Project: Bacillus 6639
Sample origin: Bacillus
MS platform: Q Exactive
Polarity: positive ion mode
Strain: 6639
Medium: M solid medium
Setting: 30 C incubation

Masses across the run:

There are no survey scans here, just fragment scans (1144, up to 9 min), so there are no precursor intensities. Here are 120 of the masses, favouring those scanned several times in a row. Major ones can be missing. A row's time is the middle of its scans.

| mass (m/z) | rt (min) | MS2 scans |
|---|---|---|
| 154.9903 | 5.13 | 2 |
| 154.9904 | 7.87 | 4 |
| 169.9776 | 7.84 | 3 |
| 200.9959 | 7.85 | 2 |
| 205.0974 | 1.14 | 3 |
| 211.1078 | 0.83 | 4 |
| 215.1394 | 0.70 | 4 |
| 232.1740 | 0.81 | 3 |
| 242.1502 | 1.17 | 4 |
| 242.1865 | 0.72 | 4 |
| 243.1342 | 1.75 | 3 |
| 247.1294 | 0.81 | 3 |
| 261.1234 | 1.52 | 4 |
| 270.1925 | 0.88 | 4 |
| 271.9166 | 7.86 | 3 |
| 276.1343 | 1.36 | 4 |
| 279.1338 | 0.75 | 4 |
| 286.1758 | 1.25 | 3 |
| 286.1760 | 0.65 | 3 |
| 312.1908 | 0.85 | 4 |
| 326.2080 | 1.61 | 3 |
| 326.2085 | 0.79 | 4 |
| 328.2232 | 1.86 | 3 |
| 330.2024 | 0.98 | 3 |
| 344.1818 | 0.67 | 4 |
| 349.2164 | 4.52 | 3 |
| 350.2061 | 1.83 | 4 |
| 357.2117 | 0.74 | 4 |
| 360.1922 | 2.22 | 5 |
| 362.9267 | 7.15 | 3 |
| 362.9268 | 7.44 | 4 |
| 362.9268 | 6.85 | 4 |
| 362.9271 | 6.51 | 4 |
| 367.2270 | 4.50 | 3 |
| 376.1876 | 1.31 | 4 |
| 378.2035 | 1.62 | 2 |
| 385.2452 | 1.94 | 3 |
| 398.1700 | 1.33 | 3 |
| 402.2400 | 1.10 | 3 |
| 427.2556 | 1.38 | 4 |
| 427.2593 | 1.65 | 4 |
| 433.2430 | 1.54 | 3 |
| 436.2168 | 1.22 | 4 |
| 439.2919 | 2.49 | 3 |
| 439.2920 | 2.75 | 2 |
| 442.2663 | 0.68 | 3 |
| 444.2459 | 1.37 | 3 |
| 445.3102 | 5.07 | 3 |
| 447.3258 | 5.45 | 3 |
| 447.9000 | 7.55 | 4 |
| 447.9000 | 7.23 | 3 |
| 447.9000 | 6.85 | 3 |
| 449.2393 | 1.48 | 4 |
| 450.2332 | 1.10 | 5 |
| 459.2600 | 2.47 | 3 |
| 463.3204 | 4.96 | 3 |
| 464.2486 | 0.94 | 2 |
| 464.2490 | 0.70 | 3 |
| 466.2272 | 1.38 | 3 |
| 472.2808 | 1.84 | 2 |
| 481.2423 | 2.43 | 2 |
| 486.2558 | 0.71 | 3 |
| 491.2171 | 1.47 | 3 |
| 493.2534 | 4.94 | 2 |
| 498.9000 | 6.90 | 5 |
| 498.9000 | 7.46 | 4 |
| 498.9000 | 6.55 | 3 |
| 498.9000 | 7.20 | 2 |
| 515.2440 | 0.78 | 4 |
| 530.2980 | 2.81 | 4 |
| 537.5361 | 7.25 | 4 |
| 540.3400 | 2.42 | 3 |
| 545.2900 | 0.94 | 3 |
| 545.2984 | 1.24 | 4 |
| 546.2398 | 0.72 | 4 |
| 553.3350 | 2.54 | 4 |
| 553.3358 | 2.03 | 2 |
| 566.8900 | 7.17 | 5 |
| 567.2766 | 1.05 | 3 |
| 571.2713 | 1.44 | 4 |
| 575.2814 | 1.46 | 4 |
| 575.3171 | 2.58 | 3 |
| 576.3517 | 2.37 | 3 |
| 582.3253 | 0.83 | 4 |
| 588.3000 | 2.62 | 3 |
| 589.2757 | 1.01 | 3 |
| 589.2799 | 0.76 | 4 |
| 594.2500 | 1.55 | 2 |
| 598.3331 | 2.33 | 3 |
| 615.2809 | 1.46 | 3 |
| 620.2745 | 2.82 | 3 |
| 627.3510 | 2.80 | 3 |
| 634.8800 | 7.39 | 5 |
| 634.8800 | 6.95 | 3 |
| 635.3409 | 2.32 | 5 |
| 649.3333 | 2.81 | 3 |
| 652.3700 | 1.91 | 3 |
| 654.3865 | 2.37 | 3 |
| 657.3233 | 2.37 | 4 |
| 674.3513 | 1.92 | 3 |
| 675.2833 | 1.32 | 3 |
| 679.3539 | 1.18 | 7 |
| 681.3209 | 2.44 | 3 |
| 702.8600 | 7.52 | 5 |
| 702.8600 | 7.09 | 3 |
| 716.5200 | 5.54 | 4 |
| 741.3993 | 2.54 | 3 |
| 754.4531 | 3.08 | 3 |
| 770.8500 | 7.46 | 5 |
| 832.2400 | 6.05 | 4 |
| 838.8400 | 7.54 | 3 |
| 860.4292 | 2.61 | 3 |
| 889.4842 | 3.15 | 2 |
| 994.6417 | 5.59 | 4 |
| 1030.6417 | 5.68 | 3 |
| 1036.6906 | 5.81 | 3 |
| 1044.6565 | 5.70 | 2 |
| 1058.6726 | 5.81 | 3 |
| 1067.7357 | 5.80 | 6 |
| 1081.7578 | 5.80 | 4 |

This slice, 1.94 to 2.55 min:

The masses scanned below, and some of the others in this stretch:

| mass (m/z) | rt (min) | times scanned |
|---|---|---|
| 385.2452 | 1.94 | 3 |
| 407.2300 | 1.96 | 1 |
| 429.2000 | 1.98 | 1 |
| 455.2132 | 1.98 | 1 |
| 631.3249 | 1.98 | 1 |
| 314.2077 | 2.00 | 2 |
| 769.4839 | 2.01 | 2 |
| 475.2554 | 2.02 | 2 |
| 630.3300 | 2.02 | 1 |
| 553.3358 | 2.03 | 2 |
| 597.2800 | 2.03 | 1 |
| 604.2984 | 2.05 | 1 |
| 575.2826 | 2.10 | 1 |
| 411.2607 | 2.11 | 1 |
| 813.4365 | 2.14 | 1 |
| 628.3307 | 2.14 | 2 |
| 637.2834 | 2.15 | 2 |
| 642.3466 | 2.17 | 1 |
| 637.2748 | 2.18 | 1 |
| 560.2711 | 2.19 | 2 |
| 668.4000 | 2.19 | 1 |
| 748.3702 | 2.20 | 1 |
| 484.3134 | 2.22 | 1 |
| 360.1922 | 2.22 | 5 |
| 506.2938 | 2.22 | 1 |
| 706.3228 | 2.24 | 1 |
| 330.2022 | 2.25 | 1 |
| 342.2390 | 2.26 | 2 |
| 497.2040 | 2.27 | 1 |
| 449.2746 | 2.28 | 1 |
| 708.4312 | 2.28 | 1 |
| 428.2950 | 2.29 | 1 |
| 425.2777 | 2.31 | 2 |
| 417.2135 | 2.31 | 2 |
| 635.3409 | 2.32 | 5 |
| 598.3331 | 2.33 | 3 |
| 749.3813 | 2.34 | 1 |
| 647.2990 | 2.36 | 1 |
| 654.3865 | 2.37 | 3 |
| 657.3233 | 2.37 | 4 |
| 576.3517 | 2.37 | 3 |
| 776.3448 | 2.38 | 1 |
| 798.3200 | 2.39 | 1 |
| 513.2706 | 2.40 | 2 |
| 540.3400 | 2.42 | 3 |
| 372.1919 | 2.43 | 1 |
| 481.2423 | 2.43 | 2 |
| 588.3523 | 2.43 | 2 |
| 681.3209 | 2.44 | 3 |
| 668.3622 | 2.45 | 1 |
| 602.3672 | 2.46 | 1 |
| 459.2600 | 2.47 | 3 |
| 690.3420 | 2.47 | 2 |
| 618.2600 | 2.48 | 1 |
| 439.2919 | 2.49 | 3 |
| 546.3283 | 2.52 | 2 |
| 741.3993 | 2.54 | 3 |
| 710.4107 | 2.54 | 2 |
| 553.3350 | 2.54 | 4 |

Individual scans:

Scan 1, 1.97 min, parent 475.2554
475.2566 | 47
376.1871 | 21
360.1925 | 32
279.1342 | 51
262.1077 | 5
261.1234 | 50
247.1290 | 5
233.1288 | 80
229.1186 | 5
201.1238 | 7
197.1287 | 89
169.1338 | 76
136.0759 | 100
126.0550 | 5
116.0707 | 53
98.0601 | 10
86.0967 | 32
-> Likely formula C24H34N4O6 ([M+H]+, ion C24H35N4O6+).
Assigned peaks: m/z 86.0967 C5H12N+ | m/z 98.0601 C5H8NO+ | m/z 116.0707 C5H10NO2+ | m/z 126.0550 C6H8NO2+ | m/z 136.0759 C8H10NO+ | m/z 169.1338 C9H17N2O+ | m/z 197.1287 C10H17N2O2+ | m/z 201.1238 C9H17N2O3+ | m/z 229.1186 C10H17N2O4+ | m/z 233.1288 C13H17N2O2+ | m/z 247.1290 C10H19N2O5+ | m/z 261.1234 C14H17N2O3+ | m/z 262.1077 C14H16NO4+ | m/z 279.1342 C14H19N2O4+ | m/z 360.1925 C19H26N3O4+ | m/z 376.1871 C19H26N3O5+ | m/z 475.2566 C24H35N4O6+ precursor
Ranked candidates for C24H34N4O6 [M+H]+: 0.23 CC(C)C(N)C(=O)N1CCCC1C(=O)NC(Cc1ccc(O)cc1)C(=O)N1CCCC1C(=O)O (in silico) | 0.77 something else

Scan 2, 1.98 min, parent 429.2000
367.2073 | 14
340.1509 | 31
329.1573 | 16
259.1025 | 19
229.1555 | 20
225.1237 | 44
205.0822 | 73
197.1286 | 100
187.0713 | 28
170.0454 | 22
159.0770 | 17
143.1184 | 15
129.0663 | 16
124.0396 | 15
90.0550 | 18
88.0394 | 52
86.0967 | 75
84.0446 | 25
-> Low-mass fragments fit 159.0770 C6H11N2O3+, 143.1184 C7H15N2O+, 129.0663 C5H9N2O2+, 124.0396 C6H6NO2+, 90.0550 C3H8NO2+, 88.0394 C3H6NO2+, 86.0967 C5H12N+, 84.0446 C4H6NO+. Commonly read as 86.0967 (leucine or isoleucine immonium), 84.0446 (glutamate or glutamine fragment), though other structures fit.

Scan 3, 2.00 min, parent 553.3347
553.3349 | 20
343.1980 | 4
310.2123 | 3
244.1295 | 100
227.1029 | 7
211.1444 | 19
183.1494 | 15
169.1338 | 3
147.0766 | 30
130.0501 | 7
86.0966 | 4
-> Tentatively CC(C)CC(N)C(=O)N1CCCC1C(=O)NC(C(=O)N1CCCC1C(=O)NC(CCC(N)=O)C(=O)O)C(C)C or a related isomer (C26H44N6O7, [M+H]+).
Assigned peaks: m/z 130.0501 C5H8NO3+ | m/z 147.0766 C5H11N2O3+ | m/z 183.1494 C10H19N2O+ | m/z 211.1444 C11H19N2O2+ | m/z 227.1029 C10H15N2O4+ | m/z 244.1295 C10H18N3O4+ | m/z 553.3349 C26H45N6O7+ precursor

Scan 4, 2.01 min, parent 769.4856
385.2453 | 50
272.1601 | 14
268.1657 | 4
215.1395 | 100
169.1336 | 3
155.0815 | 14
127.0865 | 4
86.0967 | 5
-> The ion is C36H65N8O10+.
Assigned peaks: m/z 86.0967 C5H12N+ | m/z 127.0865 C6H11N2O+ | m/z 155.0815 C7H11N2O2+ | m/z 215.1395 C10H19N2O3+ | m/z 272.1601 C12H22N3O4+
Ranked candidates for C18H32N4O5 [2M+H]+: 0.11 CC(C)CC(N)C(=O)NCC(=O)N1CCCC1C(=O)NC(C(=O)O)C(C)C (in silico) | 0.09 CCC(C)C(N)C(=O)NCC(=O)N1CCCC1C(=O)NC(C(=O)O)C(C)C (in silico) | 0.80 something else

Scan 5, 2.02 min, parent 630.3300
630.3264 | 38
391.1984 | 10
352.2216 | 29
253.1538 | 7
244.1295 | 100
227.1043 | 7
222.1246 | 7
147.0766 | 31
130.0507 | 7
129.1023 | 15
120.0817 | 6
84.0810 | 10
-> Low-mass fragments fit 147.0766 C5H11N2O3+, 130.0507 C5H8NO3+, 129.1023 C6H13N2O+, 84.0810 C5H10N+.

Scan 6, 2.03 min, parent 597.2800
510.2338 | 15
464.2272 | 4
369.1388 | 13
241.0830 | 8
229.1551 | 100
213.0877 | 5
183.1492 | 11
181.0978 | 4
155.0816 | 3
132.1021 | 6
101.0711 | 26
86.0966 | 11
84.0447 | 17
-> Low-mass fragments fit 132.1021 C6H14NO2+, 101.0711 C4H9N2O+, 86.0966 C5H12N+, 84.0447 C4H6NO+. Commonly read as 84.0447 (glutamate or glutamine fragment), though other structures fit.

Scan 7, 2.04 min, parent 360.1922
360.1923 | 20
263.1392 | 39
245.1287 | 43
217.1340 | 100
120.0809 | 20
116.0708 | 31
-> The ion is C19H26N3O4+.
Assigned peaks: m/z 116.0708 C5H10NO2+ | m/z 120.0809 C8H10N+ | m/z 217.1340 C13H17N2O+ | m/z 245.1287 C14H17N2O2+ | m/z 263.1392 C14H19N2O3+ | m/z 360.1923 C19H26N3O4+ precursor

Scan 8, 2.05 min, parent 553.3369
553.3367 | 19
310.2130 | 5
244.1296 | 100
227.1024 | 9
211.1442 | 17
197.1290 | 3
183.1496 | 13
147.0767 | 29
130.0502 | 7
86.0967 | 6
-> Tentatively CC(C)CC(N)C(=O)N1CCCC1C(=O)NC(C(=O)N1CCCC1C(=O)NC(CCC(N)=O)C(=O)O)C(C)C or a related isomer (C26H44N6O7, [M+H]+).
Assigned peaks: m/z 86.0967 C5H12N+ | m/z 130.0502 C5H8NO3+ | m/z 147.0767 C5H11N2O3+ | m/z 183.1496 C10H19N2O+ | m/z 211.1442 C11H19N2O2+ | m/z 227.1024 C10H15N2O4+ | m/z 244.1296 C10H18N3O4+ | m/z 310.2130 C16H28N3O3+ | m/z 553.3367 C26H45N6O7+ precursor

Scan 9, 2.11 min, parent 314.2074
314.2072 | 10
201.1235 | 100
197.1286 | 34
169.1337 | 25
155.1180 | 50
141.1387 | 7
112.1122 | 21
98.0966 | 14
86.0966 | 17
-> Likely formula C15H27N3O4 ([M+H]+, ion C15H28N3O4+). Class: Carboxylic acids and derivatives.
Assigned peaks: m/z 86.0966 C5H12N+ | m/z 98.0966 C6H12N+ | m/z 112.1122 C7H14N+ | m/z 141.1387 C8H17N2+ | m/z 155.1180 C8H15N2O+ | m/z 169.1337 C9H17N2O+ | m/z 197.1286 C10H17N2O2+ | m/z 201.1235 C9H17N2O3+ | m/z 314.2072 C15H28N3O4+ precursor

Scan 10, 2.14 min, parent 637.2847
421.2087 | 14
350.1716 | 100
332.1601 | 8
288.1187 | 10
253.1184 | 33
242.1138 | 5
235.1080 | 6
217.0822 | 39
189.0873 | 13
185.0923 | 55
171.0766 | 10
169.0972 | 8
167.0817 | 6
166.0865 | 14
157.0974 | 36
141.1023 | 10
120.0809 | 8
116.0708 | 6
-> Likely formula C28H40N6O11 ([M+H]+, ion C28H41N6O11+).
Assigned peaks: m/z 116.0708 C5H10NO2+ | m/z 120.0809 C8H10N+ | m/z 141.1023 C7H13N2O+ | m/z 157.0974 C7H13N2O2+ | m/z 166.0865 C9H12NO2+ | m/z 167.0817 C8H11N2O2+ | m/z 169.0972 C8H13N2O2+ | m/z 171.0766 C7H11N2O3+ | m/z 185.0923 C8H13N2O3+ | m/z 189.0873 C7H13N2O4+ | m/z 217.0822 C8H13N2O5+ | m/z 235.1080 C12H15N2O3+ | m/z 242.1138 C10H16N3O4+ | m/z 253.1184 C12H17N2O4+ | m/z 288.1187 C11H18N3O6+ | m/z 332.1601 C17H22N3O4+ | m/z 350.1716 C17H24N3O5+
Ranked candidates for C28H40N6O11 [M+H]+: 0.10 CC(NC(=O)C(CC(=O)O)NC(=O)C(N)C(C)O)C(=O)N1CCCC1C(=O)NC(CO)C(=O)NC(Cc1ccccc1)C(=O)O (in silico) | 0.90 something else

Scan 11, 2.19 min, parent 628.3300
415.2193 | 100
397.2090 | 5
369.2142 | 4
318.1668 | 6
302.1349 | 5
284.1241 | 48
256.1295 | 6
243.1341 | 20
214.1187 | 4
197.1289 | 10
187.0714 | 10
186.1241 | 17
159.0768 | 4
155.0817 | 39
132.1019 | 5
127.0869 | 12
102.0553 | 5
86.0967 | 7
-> Likely formula C27H45N7O10 ([M+H]+, ion C27H46N7O10+).
Assigned peaks: m/z 86.0967 C5H12N+ | m/z 102.0553 C4H8NO2+ | m/z 127.0869 C6H11N2O+ | m/z 132.1019 C6H14NO2+ | m/z 155.0817 C7H11N2O2+ | m/z 159.0768 C6H11N2O3+ | m/z 186.1241 C8H16N3O2+ | m/z 187.0714 C7H11N2O4+ | m/z 197.1289 C10H17N2O2+ | m/z 214.1187 C9H16N3O3+ | m/z 243.1341 C11H19N2O4+ | m/z 256.1295 C11H18N3O4+ | m/z 284.1241 C12H18N3O5+ | m/z 302.1349 C12H20N3O6+ | m/z 415.2193 C18H31N4O7+
Ranked candidates for C27H45N7O10 [M+H]+: 0.08 CCC(C)C(NC(=O)C(CCC(=O)O)NC(=O)CNC(=O)C1CCCN1C(=O)C(NC(=O)C(N)CC(N)=O)C(C)C)C(=O)O (in silico) | 0.03 CC(C)CC(NC(=O)C(CCC(=O)O)NC(=O)CNC(=O)C1CCCN1C(=O)C(NC(=O)C(N)CC(N)=O)C(C)C)C(=O)O (in silico) | 0.89 something else

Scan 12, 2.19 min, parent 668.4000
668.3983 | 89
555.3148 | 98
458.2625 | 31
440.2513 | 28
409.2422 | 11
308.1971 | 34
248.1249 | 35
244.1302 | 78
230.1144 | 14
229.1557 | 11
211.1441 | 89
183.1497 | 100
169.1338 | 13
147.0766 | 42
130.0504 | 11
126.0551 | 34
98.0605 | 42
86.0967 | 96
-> Tentatively CCC(C)C(N)C(=O)N1CCCC1C(=O)N1CCCC1C(=O)NC(CC(C)C)C(=O)NC(C(=O)NC(CCC(N)=O)C(=O)O)C(C)O or a related isomer (C31H53N7O9, [M+H]+).
Assigned peaks: m/z 86.0967 C5H12N+ | m/z 98.0605 C5H8NO+ | m/z 126.0551 C6H8NO2+ | m/z 130.0504 C5H8NO3+ | m/z 147.0766 C5H11N2O3+ | m/z 169.1338 C9H17N2O+ | m/z 183.1497 C10H19N2O+ | m/z 211.1441 C11H19N2O2+ | m/z 229.1557 C11H21N2O3+ | m/z 308.1971 C16H26N3O3+ | m/z 440.2513 C20H34N5O6+ | m/z 458.2625 C20H36N5O7+ | m/z 555.3148 C25H43N6O8+ | m/z 668.3983 C31H54N7O9+ precursor
Ranked candidates for C31H53N7O9 [M+H]+: 0.24 CCC(C)C(N)C(=O)N1CCCC1C(=O)N1CCCC1C(=O)NC(CC(C)C)C(=O)NC(C(=O)NC(CCC(N)=O)C(=O)O)C(C)O | 0.76 something else

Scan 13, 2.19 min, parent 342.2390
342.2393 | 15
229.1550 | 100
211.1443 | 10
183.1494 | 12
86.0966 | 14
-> [M+H]+ of diprotin A (C17H31N3O4); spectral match. CCC(C)C(N)C(=O)N1CCCC1C(=O)NC(C(=O)O)C(C)CC No standard was run, so an isomer is possible.
Assigned peaks: m/z 86.0966 C5H12N+ | m/z 183.1494 C10H19N2O+ | m/z 211.1443 C11H19N2O2+ | m/z 229.1550 C11H21N2O3+ | m/z 342.2393 C17H32N3O4+ precursor

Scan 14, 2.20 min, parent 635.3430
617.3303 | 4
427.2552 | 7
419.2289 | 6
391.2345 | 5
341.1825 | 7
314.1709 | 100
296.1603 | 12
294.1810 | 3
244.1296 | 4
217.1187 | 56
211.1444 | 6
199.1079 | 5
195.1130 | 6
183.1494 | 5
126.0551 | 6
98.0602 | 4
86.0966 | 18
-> Likely formula C30H46N6O9 ([M+H]+, ion C30H47N6O9+).
Assigned peaks: m/z 86.0966 C5H12N+ | m/z 98.0602 C5H8NO+ | m/z 126.0551 C6H8NO2+ | m/z 183.1494 C10H19N2O+ | m/z 195.1130 C10H15N2O2+ | m/z 199.1079 C9H15N2O3+ | m/z 211.1444 C11H19N2O2+ | m/z 217.1187 C9H17N2O4+ | m/z 244.1296 C10H18N3O4+ | m/z 296.1603 C14H22N3O4+ | m/z 314.1709 C14H24N3O5+ | m/z 341.1825 C15H25N4O5+ | m/z 427.2552 C20H35N4O6+ | m/z 617.3303 C30H45N6O8+
Ranked candidates for C30H46N6O9 [M+H]+: 0.13 CC(C)CC(NC(=O)C1CCCN1C(=O)C1CCC(=O)N1)C(=O)N1CCCC1C(=O)N1CCCC1C(=O)NC(C(=O)O)C(C)O (in silico) | 0.03 CCC(C)C(NC(=O)C1CCCN1C(=O)C1CCC(=O)N1)C(=O)N1CCCC1C(=O)N1CCCC1C(=O)NC(C(=O)O)C(C)O (in silico) | 0.84 something else

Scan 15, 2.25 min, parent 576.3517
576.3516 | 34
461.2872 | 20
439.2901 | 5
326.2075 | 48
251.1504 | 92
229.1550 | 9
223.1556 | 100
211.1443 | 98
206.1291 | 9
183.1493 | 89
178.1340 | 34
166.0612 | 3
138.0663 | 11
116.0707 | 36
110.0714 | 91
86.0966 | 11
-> Likely formula C28H45N7O6 ([M+H]+, ion C28H46N7O6+).
Assigned peaks: m/z 86.0966 C5H12N+ | m/z 110.0714 C5H8N3+ | m/z 116.0707 C5H10NO2+ | m/z 138.0663 C6H8N3O+ | m/z 178.1340 C10H16N3+ | m/z 183.1493 C10H19N2O+ | m/z 206.1291 C11H16N3O+ | m/z 211.1443 C11H19N2O2+ | m/z 223.1556 C11H19N4O+ | m/z 229.1550 C11H21N2O3+ | m/z 251.1504 C12H19N4O2+ | m/z 326.2075 C16H28N3O4+ | m/z 461.2872 C23H37N6O4+ | m/z 576.3516 C28H46N7O6+ precursor

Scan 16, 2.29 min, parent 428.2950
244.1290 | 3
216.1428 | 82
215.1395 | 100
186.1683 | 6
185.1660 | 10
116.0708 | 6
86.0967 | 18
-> Tentative composition C21H39N4O5+. The selected precursor is its M+1 isotope peak.

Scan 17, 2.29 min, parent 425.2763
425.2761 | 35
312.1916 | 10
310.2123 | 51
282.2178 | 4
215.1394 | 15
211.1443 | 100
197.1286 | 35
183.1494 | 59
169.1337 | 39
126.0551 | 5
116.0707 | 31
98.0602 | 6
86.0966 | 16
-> Likely formula C21H36N4O5 ([M+H]+, ion C21H37N4O5+).
Assigned peaks: m/z 86.0966 C5H12N+ | m/z 98.0602 C5H8NO+ | m/z 116.0707 C5H10NO2+ | m/z 126.0551 C6H8NO2+ | m/z 169.1337 C9H17N2O+ | m/z 183.1494 C10H19N2O+ | m/z 197.1286 C10H17N2O2+ | m/z 211.1443 C11H19N2O2+ | m/z 215.1394 C10H19N2O3+ | m/z 282.2178 C15H28N3O2+ | m/z 310.2123 C16H28N3O3+ | m/z 312.1916 C15H26N3O4+ | m/z 425.2761 C21H37N4O5+ precursor
Ranked candidates for C21H36N4O5 [M+H]+: 0.14 CC(C)CC(N)C(=O)N1CCCC1C(=O)NC(C(=O)N1CCCC1C(=O)O)C(C)C (in silico) | 0.04 CCC(C)C(N)C(=O)N1CCCC1C(=O)NC(C(=O)N1CCCC1C(=O)O)C(C)C (in silico) | 0.82 something else

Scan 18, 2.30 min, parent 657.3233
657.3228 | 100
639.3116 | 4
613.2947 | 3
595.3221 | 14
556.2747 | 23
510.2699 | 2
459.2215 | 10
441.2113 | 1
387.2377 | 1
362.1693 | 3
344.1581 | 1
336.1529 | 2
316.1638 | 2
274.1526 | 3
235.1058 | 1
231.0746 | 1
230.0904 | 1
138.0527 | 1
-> Appears at about the same time as scan 14, and the two masses fit one molecule, C30H46N6O9, as [M+H]+ there and [M+Na]+ here. The ion is then C30H46N6NaO9+.
Assigned peaks: m/z 230.0904 C10H13N3NaO2+ | m/z 235.1058 C10H16N2NaO3+ | m/z 274.1526 C13H21N3NaO2+ | m/z 316.1638 C15H23N3NaO3+ | m/z 362.1693 C16H25N3NaO5+ | m/z 595.3221 C29H44N6NaO6+ | m/z 613.2947 C28H42N6NaO8+ | m/z 639.3116 C30H44N6NaO8+ | m/z 657.3228 C30H46N6NaO9+ precursor
Ranked candidates for C30H46N6O9 [M+Na]+: 0.13 CC(C)CC(NC(=O)C1CCCN1C(=O)C1CCC(=O)N1)C(=O)N1CCCC1C(=O)N1CCCC1C(=O)NC(C(=O)O)C(C)O (in silico) | 0.07 CCC(C)C(NC(=O)C1CCCN1C(=O)C1CCC(=O)N1)C(=O)N1CCCC1C(=O)N1CCCC1C(=O)NC(C(=O)O)C(C)O (in silico) | 0.80 something else

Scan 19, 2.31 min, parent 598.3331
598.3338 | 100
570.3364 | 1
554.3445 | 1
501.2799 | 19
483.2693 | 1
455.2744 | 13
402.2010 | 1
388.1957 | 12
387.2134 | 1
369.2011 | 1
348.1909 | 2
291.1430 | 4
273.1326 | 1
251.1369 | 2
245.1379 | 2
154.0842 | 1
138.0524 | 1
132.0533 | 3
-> Appears at about the same time as scan 15, and the two masses fit one molecule, C28H45N7O6, as [M+H]+ there and [M+Na]+ here. The ion is then C28H45N7NaO6+.
Assigned peaks: m/z 132.0533 C5H7N3Na+ | m/z 251.1369 C11H20N2NaO3+ | m/z 291.1430 C12H20N4NaO3+ | m/z 455.2744 C22H36N6NaO3+ | m/z 483.2693 C23H36N6NaO4+ | m/z 501.2799 C23H38N6NaO5+ | m/z 554.3445 C27H45N7NaO4+ | m/z 570.3364 C27H45N7NaO5+ | m/z 598.3338 C28H45N7NaO6+ precursor

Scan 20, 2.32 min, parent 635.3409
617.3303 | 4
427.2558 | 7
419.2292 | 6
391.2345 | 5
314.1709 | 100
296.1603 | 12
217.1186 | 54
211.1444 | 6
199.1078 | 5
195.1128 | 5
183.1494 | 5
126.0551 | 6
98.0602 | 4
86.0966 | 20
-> Likely formula C30H46N6O9 ([M+H]+, ion C30H47N6O9+). Class: Polypeptides.
Assigned peaks: m/z 86.0966 C5H12N+ | m/z 98.0602 C5H8NO+ | m/z 126.0551 C6H8NO2+ | m/z 183.1494 C10H19N2O+ | m/z 195.1128 C10H15N2O2+ | m/z 199.1078 C9H15N2O3+ | m/z 211.1444 C11H19N2O2+ | m/z 217.1186 C9H17N2O4+ | m/z 296.1603 C14H22N3O4+ | m/z 314.1709 C14H24N3O5+ | m/z 427.2558 C20H35N4O6+ | m/z 617.3303 C30H45N6O8+
Ranked candidates for C30H46N6O9 [M+H]+: 0.13 CC(C)CC(NC(=O)C1CCCN1C(=O)C1CCC(=O)N1)C(=O)N1CCCC1C(=O)N1CCCC1C(=O)NC(C(=O)O)C(C)O (in silico) | 0.03 CCC(C)C(NC(=O)C1CCCN1C(=O)C1CCC(=O)N1)C(=O)N1CCCC1C(=O)N1CCCC1C(=O)NC(C(=O)O)C(C)O (in silico) | 0.84 something else

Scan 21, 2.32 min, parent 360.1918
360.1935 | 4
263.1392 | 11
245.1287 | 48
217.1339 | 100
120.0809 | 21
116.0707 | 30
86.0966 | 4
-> The ion is C19H26N3O4+. Class: Polypeptides.
Assigned peaks: m/z 116.0707 C5H10NO2+ | m/z 120.0809 C8H10N+ | m/z 217.1339 C13H17N2O+ | m/z 245.1287 C14H17N2O2+ | m/z 263.1392 C14H19N2O3+ | m/z 360.1935 C19H26N3O4+ precursor

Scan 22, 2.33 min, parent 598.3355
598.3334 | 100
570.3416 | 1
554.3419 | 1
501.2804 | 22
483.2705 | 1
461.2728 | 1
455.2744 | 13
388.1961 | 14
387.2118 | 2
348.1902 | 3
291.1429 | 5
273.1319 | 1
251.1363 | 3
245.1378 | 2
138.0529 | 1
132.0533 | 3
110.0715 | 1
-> Comes out with scan 15, and the two masses fit one molecule, C28H45N7O6, as [M+H]+ there and [M+Na]+ here. That would make the ion C28H45N7NaO6+.
Assigned peaks: m/z 110.0715 C5H8N3+ | m/z 132.0533 C5H7N3Na+ | m/z 291.1429 C12H20N4NaO3+ | m/z 387.2118 C17H28N6NaO3+ | m/z 388.1961 C17H27N5NaO4+ | m/z 455.2744 C22H36N6NaO3+ | m/z 461.2728 C22H38N4NaO5+ | m/z 554.3419 C27H45N7NaO4+ | m/z 598.3334 C28H45N7NaO6+ precursor

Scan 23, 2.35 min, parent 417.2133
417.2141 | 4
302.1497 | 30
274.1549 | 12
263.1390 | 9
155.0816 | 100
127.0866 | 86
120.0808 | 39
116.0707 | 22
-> Likely formula C21H28N4O5 ([M+H]+, ion C21H29N4O5+).
Assigned peaks: m/z 116.0707 C5H10NO2+ | m/z 120.0808 C8H10N+ | m/z 127.0866 C6H11N2O+ | m/z 155.0816 C7H11N2O2+ | m/z 263.1390 C14H19N2O3+ | m/z 274.1549 C15H20N3O2+ | m/z 302.1497 C16H20N3O3+ | m/z 417.2141 C21H29N4O5+ precursor
Ranked candidates for C21H28N4O5 [M+H]+: 0.21 NCC(=O)N1CCCC1C(=O)NC(Cc1ccccc1)C(=O)N1CCCC1C(=O)O (in silico) | 0.79 something else

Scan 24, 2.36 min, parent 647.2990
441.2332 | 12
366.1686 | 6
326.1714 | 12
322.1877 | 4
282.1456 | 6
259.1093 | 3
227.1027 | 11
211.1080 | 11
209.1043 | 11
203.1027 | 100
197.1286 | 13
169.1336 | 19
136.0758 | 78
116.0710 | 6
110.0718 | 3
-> Low-mass fragments fit 169.1336 C9H17N2O+, 136.0758 C8H10NO+, 116.0710 C5H10NO2+. Commonly read as 136.0758 (tyrosine immonium), though other structures fit.

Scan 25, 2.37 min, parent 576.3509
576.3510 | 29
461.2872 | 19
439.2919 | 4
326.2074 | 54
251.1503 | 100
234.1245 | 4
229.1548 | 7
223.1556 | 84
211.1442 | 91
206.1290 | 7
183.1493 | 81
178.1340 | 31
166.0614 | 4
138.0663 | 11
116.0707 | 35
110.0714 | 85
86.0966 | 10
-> Likely formula C28H45N7O6 ([M+H]+, ion C28H46N7O6+).
Assigned peaks: m/z 86.0966 C5H12N+ | m/z 110.0714 C5H8N3+ | m/z 116.0707 C5H10NO2+ | m/z 138.0663 C6H8N3O+ | m/z 178.1340 C10H16N3+ | m/z 183.1493 C10H19N2O+ | m/z 206.1290 C11H16N3O+ | m/z 211.1442 C11H19N2O2+ | m/z 223.1556 C11H19N4O+ | m/z 229.1548 C11H21N2O3+ | m/z 251.1503 C12H19N4O2+ | m/z 326.2074 C16H28N3O4+ | m/z 439.2919 C22H39N4O5+ | m/z 461.2872 C23H37N6O4+ | m/z 576.3510 C28H46N7O6+ precursor

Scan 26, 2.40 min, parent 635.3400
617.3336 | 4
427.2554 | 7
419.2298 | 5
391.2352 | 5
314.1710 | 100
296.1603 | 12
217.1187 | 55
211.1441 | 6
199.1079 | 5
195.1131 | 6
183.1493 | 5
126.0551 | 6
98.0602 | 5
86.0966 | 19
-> Likely formula C30H46N6O9 ([M+H]+, ion C30H47N6O9+).
Assigned peaks: m/z 86.0966 C5H12N+ | m/z 98.0602 C5H8NO+ | m/z 126.0551 C6H8NO2+ | m/z 183.1493 C10H19N2O+ | m/z 195.1131 C10H15N2O2+ | m/z 199.1079 C9H15N2O3+ | m/z 211.1441 C11H19N2O2+ | m/z 217.1187 C9H17N2O4+ | m/z 296.1603 C14H22N3O4+ | m/z 314.1710 C14H24N3O5+ | m/z 391.2352 C20H31N4O4+ | m/z 427.2554 C20H35N4O6+
Ranked candidates for C30H46N6O9 [M+H]+: 0.13 CC(C)CC(NC(=O)C1CCCN1C(=O)C1CCC(=O)N1)C(=O)N1CCCC1C(=O)N1CCCC1C(=O)NC(C(=O)O)C(C)O (in silico) | 0.03 CCC(C)C(NC(=O)C1CCCN1C(=O)C1CCC(=O)N1)C(=O)N1CCCC1C(=O)N1CCCC1C(=O)NC(C(=O)O)C(C)O (in silico) | 0.84 something else

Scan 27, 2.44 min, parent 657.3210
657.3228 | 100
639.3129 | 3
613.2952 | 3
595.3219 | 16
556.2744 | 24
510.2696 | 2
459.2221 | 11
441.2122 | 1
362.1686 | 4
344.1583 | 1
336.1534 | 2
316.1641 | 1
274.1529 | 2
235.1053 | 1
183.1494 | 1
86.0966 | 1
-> This mass peaks at the same time as that of scan 14, and together they fit one molecule, C30H46N6O9, as [M+H]+ there and [M+Na]+ here. That would make the ion C30H46N6NaO9+.
Assigned peaks: m/z 235.1053 C10H16N2NaO3+ | m/z 274.1529 C13H21N3NaO2+ | m/z 316.1641 C15H23N3NaO3+ | m/z 336.1534 C14H23N3NaO5+ | m/z 556.2744 C26H39N5NaO7+ | m/z 595.3219 C29H44N6NaO6+ | m/z 613.2952 C28H42N6NaO8+ | m/z 639.3129 C30H44N6NaO8+ | m/z 657.3228 C30H46N6NaO9+ precursor
Ranked candidates for C30H46N6O9 [M+Na]+: 0.13 CC(C)CC(NC(=O)C1CCCN1C(=O)C1CCC(=O)N1)C(=O)N1CCCC1C(=O)N1CCCC1C(=O)NC(C(=O)O)C(C)O (in silico) | 0.07 CCC(C)C(NC(=O)C1CCCN1C(=O)C1CCC(=O)N1)C(=O)N1CCCC1C(=O)N1CCCC1C(=O)NC(C(=O)O)C(C)O (in silico) | 0.80 something else

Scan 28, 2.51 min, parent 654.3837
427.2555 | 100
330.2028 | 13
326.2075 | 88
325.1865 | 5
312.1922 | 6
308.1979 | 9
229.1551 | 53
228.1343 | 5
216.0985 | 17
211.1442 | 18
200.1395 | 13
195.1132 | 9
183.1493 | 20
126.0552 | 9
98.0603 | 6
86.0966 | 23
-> Tentatively CCC(C)C(NC(=O)C(N)CC(N)=O)C(=O)N1CCCC1C(=O)N1CCCC1C(=O)NC(CC(C)C)C(=O)NC(C(=O)O)C(C)O or a related isomer (C30H51N7O9, [M+H]+).
Assigned peaks: m/z 86.0966 C5H12N+ | m/z 98.0603 C5H8NO+ | m/z 126.0552 C6H8NO2+ | m/z 183.1493 C10H19N2O+ | m/z 195.1132 C10H15N2O2+ | m/z 200.1395 C9H18N3O2+ | m/z 211.1442 C11H19N2O2+ | m/z 228.1343 C10H18N3O3+ | m/z 229.1551 C11H21N2O3+ | m/z 308.1979 C16H26N3O3+ | m/z 326.2075 C16H28N3O4+ | m/z 427.2555 C20H35N4O6+
Ranked candidates for C30H51N7O9 [M+H]+: 0.17 CCC(C)C(NC(=O)C(N)CC(N)=O)C(=O)N1CCCC1C(=O)N1CCCC1C(=O)NC(CC(C)C)C(=O)NC(C(=O)O)C(C)O | 0.06 CC(C)CC(NC(=O)C1CCCN1C(=O)C1CCCN1C(=O)C(CC(C)C)NC(=O)C(N)CC(N)=O)C(=O)NC(C(=O)O)C(C)O | 0.77 something else

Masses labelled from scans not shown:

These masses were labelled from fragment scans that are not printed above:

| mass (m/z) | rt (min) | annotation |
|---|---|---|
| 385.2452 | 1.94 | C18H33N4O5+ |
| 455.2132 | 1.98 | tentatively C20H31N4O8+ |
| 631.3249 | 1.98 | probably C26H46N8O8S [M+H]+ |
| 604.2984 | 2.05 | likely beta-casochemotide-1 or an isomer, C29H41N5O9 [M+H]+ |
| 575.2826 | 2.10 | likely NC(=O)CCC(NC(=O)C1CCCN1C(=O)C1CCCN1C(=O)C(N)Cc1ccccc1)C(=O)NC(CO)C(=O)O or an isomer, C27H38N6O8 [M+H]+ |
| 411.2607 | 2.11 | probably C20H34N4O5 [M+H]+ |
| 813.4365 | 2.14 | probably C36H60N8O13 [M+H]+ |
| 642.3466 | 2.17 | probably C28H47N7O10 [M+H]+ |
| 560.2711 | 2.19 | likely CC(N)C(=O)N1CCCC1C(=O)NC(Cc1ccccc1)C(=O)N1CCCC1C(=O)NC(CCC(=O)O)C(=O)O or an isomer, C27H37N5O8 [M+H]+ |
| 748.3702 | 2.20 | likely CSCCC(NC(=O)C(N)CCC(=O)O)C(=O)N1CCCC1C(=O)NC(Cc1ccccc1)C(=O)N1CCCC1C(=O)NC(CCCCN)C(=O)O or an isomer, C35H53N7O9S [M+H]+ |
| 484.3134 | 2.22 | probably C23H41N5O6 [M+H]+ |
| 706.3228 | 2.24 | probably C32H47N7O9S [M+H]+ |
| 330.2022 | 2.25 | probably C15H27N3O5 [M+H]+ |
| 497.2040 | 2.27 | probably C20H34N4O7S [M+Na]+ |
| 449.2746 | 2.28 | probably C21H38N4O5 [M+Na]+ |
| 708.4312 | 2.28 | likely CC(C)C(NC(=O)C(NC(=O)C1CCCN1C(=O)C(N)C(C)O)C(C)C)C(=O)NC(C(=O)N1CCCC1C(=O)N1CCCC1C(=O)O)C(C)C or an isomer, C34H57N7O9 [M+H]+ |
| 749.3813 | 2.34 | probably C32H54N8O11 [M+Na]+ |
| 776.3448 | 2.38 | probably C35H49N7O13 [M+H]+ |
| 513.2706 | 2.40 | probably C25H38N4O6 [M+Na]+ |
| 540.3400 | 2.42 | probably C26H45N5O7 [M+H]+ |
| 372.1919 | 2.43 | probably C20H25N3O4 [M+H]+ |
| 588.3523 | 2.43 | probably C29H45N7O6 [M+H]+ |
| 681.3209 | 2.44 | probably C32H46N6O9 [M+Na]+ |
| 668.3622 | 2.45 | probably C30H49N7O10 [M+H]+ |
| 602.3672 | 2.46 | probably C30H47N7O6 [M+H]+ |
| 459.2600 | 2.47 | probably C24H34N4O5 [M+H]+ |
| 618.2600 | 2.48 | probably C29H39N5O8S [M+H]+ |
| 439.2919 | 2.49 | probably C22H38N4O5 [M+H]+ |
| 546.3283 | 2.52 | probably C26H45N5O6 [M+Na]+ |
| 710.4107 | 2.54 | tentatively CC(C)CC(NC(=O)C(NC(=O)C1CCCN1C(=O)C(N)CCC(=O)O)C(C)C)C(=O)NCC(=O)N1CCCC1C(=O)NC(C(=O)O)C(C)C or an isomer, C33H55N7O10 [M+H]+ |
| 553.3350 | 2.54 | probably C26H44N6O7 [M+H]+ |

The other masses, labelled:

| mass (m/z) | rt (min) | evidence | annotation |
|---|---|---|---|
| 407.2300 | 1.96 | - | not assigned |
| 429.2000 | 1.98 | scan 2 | not assigned |
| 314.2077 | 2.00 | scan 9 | probably C15H27N3O4 [M+H]+ |
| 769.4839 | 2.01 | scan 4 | C36H65N8O10+ |
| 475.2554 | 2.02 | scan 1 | probably C24H34N4O6 [M+H]+ |
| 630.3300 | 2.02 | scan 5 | not assigned |
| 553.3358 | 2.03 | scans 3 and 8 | tentatively CC(C)CC(N)C(=O)N1CCCC1C(=O)NC(C(=O)N1CCCC1C(=O)NC(CCC(N)=O)C(=O)O)C(C)C or an isomer, C26H44N6O7 [M+H]+ |
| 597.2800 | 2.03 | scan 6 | not assigned |
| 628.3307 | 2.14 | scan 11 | probably C27H45N7O10 [M+H]+ |
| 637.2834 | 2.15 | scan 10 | probably C28H40N6O11 [M+H]+ |
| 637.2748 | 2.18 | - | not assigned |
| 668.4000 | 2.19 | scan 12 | tentatively CCC(C)C(N)C(=O)N1CCCC1C(=O)N1CCCC1C(=O)NC(CC(C)C)C(=O)NC(C(=O)NC(CCC(N)=O)C(=O)O)C(C)O or an isomer, C31H53N7O9 [M+H]+ |
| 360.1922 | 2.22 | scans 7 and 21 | C19H26N3O4+ |
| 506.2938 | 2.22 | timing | probably [M+Na]+ of the molecule that gives 484.3134 (C23H41N5O6) |
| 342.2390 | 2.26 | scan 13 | putatively diprotin A or an isomer, C17H31N3O4 [M+H]+ |
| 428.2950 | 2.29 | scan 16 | perhaps an isotope peak of C21H39N4O5+ |
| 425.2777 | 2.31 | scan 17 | probably C21H36N4O5 [M+H]+ |
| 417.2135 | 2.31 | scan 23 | probably C21H28N4O5 [M+H]+ |
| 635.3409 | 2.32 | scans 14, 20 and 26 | probably C30H46N6O9 [M+H]+ |
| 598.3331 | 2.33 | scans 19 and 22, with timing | probably [M+Na]+ of the molecule that gives 576.3517 (C28H45N7O6) |
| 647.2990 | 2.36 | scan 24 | not assigned |
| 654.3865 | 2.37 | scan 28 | tentatively CCC(C)C(NC(=O)C(N)CC(N)=O)C(=O)N1CCCC1C(=O)N1CCCC1C(=O)NC(CC(C)C)C(=O)NC(C(=O)O)C(C)O or an isomer, C30H51N7O9 [M+H]+ |
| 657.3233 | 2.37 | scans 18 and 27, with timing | probably [M+Na]+ of the molecule that gives 635.3409 (C30H46N6O9) |
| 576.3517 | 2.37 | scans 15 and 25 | probably C28H45N7O6 [M+H]+ |
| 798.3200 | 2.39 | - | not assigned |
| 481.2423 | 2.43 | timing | probably [M+Na]+ of the molecule that gives 459.2600 (C24H34N4O5) |
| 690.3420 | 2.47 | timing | probably [M+Na]+ of the molecule that gives 668.3622 (C30H49N7O10) |
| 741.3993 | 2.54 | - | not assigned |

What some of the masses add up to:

- At 2.22 min, 2 masses probably come from one molecule, C23H41N5O6: 484.3134 [M+H]+ and 506.2938 [M+Na]+.
- At 2.32 min, 2 masses probably come from one molecule, C30H46N6O9: 635.3409 [M+H]+ and 657.3233 [M+Na]+.
- At 2.37 min, 2 masses probably come from one molecule, C28H45N7O6: 576.3517 [M+H]+ and 598.3331 [M+Na]+.
- At 2.45 min, 2 masses probably come from one molecule, C30H49N7O10: 668.3622 [M+H]+ and 690.3420 [M+Na]+.
- At 2.47 min, 2 masses probably come from one molecule, C24H34N4O5: 459.2600 [M+H]+ and 481.2423 [M+Na]+.